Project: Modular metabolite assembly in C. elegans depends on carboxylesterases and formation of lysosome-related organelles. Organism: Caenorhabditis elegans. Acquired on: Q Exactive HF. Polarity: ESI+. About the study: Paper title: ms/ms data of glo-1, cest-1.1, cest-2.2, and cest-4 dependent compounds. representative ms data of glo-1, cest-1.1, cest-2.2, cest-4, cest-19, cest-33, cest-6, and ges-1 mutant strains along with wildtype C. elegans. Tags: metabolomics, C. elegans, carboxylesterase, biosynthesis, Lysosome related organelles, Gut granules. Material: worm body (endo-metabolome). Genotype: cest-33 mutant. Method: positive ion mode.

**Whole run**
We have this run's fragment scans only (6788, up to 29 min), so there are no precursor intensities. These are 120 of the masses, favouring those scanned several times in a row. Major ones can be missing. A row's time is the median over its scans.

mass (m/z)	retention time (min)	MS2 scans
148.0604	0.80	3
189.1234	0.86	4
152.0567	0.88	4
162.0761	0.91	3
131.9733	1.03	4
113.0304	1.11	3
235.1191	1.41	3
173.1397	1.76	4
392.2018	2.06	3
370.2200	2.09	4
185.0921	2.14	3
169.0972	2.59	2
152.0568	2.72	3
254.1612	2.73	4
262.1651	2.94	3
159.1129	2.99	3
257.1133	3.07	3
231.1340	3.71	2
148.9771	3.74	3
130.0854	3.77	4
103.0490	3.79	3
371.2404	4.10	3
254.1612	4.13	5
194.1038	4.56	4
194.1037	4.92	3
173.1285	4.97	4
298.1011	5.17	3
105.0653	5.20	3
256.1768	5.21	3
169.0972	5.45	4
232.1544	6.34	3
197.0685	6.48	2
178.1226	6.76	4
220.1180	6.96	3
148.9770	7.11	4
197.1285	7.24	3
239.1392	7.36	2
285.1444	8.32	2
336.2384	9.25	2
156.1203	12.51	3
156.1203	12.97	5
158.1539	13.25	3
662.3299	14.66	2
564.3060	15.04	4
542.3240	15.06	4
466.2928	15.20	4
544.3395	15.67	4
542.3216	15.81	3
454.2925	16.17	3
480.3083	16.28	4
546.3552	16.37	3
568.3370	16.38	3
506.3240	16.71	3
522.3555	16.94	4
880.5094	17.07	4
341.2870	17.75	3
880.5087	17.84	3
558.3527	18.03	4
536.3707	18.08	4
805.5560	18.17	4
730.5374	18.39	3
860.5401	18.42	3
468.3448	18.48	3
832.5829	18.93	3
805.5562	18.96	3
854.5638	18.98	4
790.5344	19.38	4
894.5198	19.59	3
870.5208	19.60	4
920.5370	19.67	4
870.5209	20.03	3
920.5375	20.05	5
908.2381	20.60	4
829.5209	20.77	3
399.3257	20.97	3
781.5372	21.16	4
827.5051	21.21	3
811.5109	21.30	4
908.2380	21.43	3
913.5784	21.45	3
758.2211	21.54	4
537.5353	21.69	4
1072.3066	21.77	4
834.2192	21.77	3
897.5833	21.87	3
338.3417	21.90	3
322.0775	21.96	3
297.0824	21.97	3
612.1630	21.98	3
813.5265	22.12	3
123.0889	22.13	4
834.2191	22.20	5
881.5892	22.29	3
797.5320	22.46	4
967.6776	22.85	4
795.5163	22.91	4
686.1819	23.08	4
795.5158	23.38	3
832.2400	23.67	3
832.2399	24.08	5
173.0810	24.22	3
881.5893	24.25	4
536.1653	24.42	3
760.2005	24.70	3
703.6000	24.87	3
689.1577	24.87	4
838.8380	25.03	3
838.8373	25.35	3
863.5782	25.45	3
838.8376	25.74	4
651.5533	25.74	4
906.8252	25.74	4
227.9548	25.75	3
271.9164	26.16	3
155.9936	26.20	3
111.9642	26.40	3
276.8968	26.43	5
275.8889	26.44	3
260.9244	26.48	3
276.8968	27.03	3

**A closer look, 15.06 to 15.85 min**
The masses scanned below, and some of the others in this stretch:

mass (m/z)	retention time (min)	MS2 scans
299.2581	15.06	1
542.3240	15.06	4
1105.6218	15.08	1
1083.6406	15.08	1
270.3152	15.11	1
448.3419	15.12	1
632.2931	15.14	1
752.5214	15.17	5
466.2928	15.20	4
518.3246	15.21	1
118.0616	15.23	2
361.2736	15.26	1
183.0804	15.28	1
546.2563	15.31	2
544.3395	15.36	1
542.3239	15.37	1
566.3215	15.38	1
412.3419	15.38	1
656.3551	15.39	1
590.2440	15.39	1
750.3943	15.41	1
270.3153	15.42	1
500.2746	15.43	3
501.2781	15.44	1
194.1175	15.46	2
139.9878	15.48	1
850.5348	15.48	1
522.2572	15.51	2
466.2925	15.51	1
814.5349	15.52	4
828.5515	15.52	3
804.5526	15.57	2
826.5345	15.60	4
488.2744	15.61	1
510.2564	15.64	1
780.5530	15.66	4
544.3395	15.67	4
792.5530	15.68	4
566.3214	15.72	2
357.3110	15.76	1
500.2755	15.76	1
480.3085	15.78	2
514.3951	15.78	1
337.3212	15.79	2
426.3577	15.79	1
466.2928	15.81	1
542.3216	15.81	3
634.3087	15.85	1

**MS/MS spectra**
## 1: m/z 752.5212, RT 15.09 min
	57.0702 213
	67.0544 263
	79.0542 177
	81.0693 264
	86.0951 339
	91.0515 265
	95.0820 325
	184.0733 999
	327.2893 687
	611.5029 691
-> Ion formula C42H75NO8P+; adduct and structure open.

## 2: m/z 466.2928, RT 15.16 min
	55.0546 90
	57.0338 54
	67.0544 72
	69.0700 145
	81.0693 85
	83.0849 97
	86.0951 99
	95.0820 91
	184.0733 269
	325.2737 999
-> Ion formula C22H45NO7P+; adduct and structure open.

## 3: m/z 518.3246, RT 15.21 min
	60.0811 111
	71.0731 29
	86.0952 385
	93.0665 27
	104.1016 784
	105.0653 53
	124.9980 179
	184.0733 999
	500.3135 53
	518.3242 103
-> Best ion formula, uncertain: C26H49NO7P+. The call may need more than this one scan.

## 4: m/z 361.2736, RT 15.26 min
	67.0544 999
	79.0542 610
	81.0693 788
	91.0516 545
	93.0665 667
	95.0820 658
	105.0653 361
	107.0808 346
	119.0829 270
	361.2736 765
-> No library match. No confident formula. By mass alone: 107.0808 C3H11N2O2+, 105.0653 C3H9N2O2+, 81.0693 C6H9+.

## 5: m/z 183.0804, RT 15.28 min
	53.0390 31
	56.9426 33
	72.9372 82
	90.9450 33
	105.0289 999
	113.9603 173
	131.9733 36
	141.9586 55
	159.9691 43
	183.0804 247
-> Ion formula C13H11O+; adduct and structure open. This scan alone may not settle the call. Much of the strong signal is not assigned to this ion.

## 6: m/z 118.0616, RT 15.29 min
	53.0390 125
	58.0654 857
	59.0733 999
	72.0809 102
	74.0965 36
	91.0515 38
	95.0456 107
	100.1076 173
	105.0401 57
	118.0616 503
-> Best ion formula, uncertain: C3H8N3O2+. The call may need more than this one scan.

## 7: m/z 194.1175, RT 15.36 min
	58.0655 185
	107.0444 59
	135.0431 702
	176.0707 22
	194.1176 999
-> [M]+ of C11H16NO2; best candidate, uncertain: (4-carboxyphenyl)methyl-trimethylazanium, C[N+](C)(C)Cc1ccc(C(=O)O)cc1. Confidence 0.58.
Possible structures for C11H16NO2 [M]+ (probability): (4-carboxyphenyl)methyl-trimethylazanium, C[N+](C)(C)Cc1ccc(C(=O)O)cc1 (58%) | (3-carboxyphenyl)methyl-trimethylazanium, C[N+](C)(C)Cc1cccc(C(=O)O)c1 (6%) | other (36%)
Peak assignments: 194.1176 C11H16NO2+ (precursor) | 135.0431 C8H7O2+ | 58.0655 C3H8N+

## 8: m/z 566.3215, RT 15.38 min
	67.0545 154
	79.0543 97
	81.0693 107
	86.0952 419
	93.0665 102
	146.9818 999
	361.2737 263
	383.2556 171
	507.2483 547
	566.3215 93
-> Ion formula C28H50NNaO7P+; adduct and structure open.

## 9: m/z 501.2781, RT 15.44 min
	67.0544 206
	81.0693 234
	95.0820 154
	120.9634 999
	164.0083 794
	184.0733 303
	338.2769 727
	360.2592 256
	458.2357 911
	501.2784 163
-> Ion formula C23H44NNaO7P+; adduct and structure open. What was isolated is the M+1 isotope of that ion.

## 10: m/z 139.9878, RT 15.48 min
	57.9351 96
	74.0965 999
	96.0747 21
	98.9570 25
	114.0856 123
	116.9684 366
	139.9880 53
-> Reads as inorganic or metal-containing ion. This scan alone may not settle the call. Confidence 0.78.

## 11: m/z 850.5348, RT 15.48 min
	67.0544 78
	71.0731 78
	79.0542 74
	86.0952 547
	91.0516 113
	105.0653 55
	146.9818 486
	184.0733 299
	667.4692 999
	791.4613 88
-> Likely formula C48H78NO8P ([M+Na]+, ion C48H78NNaO8P+). Confidence 0.92. Likely class: Glycerophospholipids.
Peak assignments: 667.4692 C45H63O4+ | 146.9818 C2H5NaO4P+ | 86.0952 C5H12N+ | 79.0542 C6H7+ | 67.0544 C5H7+

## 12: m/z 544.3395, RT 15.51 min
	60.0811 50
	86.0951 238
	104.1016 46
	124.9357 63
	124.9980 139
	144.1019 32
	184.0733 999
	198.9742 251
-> Ion formula C28H51NO7P+; adduct and structure open. This scan alone may not settle the call.

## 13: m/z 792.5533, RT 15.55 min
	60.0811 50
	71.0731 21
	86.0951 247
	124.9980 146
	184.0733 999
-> Ion formula C45H79NO8P+; adduct and structure open. Another ion of the same compound would help confirm this.

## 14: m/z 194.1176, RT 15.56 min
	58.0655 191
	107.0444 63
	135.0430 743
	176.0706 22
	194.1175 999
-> [M]+ of C11H16NO2; best candidate, uncertain: (4-carboxyphenyl)methyl-trimethylazanium, C[N+](C)(C)Cc1ccc(C(=O)O)cc1. Confidence 0.58.
Possible structures for C11H16NO2 [M]+ (probability): (4-carboxyphenyl)methyl-trimethylazanium, C[N+](C)(C)Cc1ccc(C(=O)O)cc1 (58%) | (3-carboxyphenyl)methyl-trimethylazanium, C[N+](C)(C)Cc1cccc(C(=O)O)c1 (6%) | other (36%)
Peak assignments: 194.1175 C11H16NO2+ (precursor) | 135.0430 C8H7O2+ | 58.0655 C3H8N+

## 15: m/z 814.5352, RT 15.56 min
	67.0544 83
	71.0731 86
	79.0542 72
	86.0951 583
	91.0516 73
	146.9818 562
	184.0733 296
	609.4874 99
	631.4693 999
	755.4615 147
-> Likely formula C45H78NO8P ([M+Na]+, ion C45H78NNaO8P+). Confidence 0.88.
Peak assignments: 631.4693 C42H63O4+ | 146.9818 C2H5NaO4P+ | 86.0951 C5H12N+ | 79.0542 C6H7+ | 67.0544 C5H7+

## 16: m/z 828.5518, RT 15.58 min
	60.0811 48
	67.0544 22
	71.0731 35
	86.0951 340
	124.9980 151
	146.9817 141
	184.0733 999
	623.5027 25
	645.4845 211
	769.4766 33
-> Best ion formula, uncertain: C46H80NNaO8P+.

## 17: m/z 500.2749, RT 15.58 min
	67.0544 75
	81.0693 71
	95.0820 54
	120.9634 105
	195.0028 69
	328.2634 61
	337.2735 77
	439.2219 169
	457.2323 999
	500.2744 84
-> Ion formula C23H44NNaO7P+; adduct and structure open. This scan alone may not settle the call.

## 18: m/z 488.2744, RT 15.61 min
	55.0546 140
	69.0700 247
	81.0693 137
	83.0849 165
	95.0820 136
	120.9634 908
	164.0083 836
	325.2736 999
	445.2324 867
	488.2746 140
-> Best ion formula, uncertain: C22H44NNaO7P+. Another ion of the same compound would help confirm this.

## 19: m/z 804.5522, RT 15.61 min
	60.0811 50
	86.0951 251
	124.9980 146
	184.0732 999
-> PC 38:7, C46H78NO8P, [M+H]+; phosphatidylcholine by its class-specific fragments. Sum composition; the individual chains are not resolved.
Peak assignments: 124.9980 C2H6O4P+ | 86.0951 C5H12N+ | 60.0811 C3H10N+

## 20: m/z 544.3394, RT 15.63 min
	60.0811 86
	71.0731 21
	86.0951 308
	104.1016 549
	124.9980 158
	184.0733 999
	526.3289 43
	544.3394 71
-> Ion formula C28H51NO7P+; adduct and structure open. Another ion of the same compound would help confirm this.

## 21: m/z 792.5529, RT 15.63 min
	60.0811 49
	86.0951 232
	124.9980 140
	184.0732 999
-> Ion formula C45H79NO8P+; adduct and structure open. Another ion of the same compound would help confirm this.

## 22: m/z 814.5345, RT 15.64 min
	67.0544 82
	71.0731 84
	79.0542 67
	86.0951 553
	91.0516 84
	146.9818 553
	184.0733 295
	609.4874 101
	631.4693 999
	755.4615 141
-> Likely formula C45H78NO8P ([M+Na]+, ion C45H78NNaO8P+). Confidence 0.88. Likely class: Glycerophospholipids.
Peak assignments: 631.4693 C42H63O4+ | 609.4874 C43H63NO+• | 146.9818 C2H5NaO4P+ | 86.0951 C5H12N+ | 79.0542 C6H7+ | 67.0544 C5H7+

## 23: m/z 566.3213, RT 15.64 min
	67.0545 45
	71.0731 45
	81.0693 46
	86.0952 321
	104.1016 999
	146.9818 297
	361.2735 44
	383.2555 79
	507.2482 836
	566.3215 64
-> Ion formula C28H50NNaO7P+; adduct and structure open.

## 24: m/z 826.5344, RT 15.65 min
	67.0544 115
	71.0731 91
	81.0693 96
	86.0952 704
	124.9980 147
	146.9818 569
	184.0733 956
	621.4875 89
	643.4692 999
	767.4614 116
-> Best ion formula, uncertain: C46H78NNaO8P+. Confidence 0.84. Likely class: Glycerophospholipids.
Peak assignments: 643.4692 C43H63O4+ | 86.0952 C5H12N+ | 81.0693 C6H9+ | 67.0544 C5H7+

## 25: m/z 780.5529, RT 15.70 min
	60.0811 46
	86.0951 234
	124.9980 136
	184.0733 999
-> PC 36:5, C44H78NO8P, [M+H]+; phosphatidylcholine by its class-specific fragments.
Peak assignments: 124.9980 C2H6O4P+ | 86.0951 C5H12N+ | 60.0811 C3H10N+

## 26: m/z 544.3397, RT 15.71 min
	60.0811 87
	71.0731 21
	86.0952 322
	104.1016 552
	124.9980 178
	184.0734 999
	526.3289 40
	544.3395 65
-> Best ion formula, uncertain: C28H51NO7P+. Another ion of the same compound would help confirm this.

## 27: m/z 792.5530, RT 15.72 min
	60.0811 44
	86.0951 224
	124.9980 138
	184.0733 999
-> Ion formula C45H79NO8P+; adduct and structure open. Another ion of the same compound would help confirm this.

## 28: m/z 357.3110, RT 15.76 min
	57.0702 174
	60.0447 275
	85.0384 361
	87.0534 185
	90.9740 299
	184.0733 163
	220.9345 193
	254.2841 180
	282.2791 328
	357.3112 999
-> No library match. No confident formula.

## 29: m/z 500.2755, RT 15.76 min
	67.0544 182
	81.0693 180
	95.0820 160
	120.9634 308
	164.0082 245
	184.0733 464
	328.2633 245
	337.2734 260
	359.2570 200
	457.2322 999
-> Ion formula C23H44NNaO7P+; adduct and structure open. This scan alone may not settle the call.

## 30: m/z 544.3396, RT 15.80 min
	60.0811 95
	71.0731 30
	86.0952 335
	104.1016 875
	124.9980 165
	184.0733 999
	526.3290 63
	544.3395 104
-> Ion formula C28H51NO7P+; adduct and structure open. Another ion of the same compound would help confirm this.

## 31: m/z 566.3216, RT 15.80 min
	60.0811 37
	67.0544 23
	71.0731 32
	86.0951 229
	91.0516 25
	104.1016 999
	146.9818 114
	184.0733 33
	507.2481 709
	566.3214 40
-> Ion formula C28H50NNaO7P+; adduct and structure open. This scan alone may not settle the call.

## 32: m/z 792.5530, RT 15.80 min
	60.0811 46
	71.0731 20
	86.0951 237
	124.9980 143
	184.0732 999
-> Ion formula C45H79NO8P+; adduct and structure open. Another ion of the same compound would help confirm this.

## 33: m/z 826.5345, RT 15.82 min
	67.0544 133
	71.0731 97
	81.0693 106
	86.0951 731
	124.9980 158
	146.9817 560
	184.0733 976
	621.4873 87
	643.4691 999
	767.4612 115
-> Best ion formula, uncertain: C46H78NNaO8P+. Confidence 0.84. Likely class: Glycerophospholipids.
Peak assignments: 643.4691 C43H63O4+ | 146.9817 C2H5NaO4P+ | 86.0951 C5H12N+ | 81.0693 C6H9+ | 67.0544 C5H7+

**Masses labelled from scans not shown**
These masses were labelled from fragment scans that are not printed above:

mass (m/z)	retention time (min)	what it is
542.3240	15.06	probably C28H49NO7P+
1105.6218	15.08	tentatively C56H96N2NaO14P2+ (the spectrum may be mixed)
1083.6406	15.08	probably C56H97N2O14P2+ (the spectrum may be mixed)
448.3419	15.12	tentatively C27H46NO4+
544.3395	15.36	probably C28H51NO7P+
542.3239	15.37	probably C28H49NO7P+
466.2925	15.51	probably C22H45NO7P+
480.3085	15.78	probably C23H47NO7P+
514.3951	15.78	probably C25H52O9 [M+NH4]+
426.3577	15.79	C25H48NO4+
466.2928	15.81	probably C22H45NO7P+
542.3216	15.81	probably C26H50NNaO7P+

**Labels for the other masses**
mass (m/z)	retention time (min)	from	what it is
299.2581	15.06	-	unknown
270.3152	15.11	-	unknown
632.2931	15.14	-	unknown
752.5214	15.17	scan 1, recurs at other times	probably C42H75NO8P+ (perhaps background, or a peak's tail)
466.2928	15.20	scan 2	probably C22H45NO7P+
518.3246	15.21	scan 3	tentatively C26H49NO7P+
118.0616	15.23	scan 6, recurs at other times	tentatively C3H8N3O2+ (perhaps background, or a peak's tail)
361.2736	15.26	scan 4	unknown
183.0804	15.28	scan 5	probably C13H11O+ (the spectrum may be mixed)
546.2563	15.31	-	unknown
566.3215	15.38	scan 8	probably C28H50NNaO7P+
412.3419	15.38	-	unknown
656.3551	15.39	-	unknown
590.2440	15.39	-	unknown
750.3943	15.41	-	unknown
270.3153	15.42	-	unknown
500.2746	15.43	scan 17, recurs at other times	probably C23H44NNaO7P+ (perhaps background, or a peak's tail)
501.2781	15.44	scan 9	perhaps an isotope peak of C23H44NNaO7P+
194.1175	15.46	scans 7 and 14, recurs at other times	tentatively (4-carboxyphenyl)methyl-trimethylazanium, C11H16NO2 [M]+, usually a lab contaminant (perhaps background, or a peak's tail)
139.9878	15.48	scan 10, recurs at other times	probably an inorganic or metal-containing ion (perhaps background, or a peak's tail)
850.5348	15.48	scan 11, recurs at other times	probably C48H78NO8P [M+Na]+ (perhaps background, or a peak's tail)
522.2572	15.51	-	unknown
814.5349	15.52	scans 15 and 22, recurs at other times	probably C45H78NO8P [M+Na]+ (perhaps background, or a peak's tail)
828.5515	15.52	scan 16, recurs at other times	tentatively C46H80NNaO8P+ (perhaps background, or a peak's tail)
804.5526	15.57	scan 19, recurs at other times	PC 38:7, C46H78NO8P [M+H]+ (perhaps background, or a peak's tail)
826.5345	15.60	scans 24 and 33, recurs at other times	tentatively C46H78NNaO8P+ (perhaps background, or a peak's tail)
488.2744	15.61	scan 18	tentatively C22H44NNaO7P+
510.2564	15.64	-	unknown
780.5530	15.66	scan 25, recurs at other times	PC 36:5, C44H78NO8P [M+H]+ (perhaps background, or a peak's tail)
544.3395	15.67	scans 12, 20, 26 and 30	probably C28H51NO7P+
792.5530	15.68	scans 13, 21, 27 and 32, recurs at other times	probably C45H79NO8P+ (perhaps background, or a peak's tail)
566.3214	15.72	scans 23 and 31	probably C28H50NNaO7P+
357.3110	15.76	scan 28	unknown
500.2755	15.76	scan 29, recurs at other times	probably C23H44NNaO7P+ (perhaps background, or a peak's tail)
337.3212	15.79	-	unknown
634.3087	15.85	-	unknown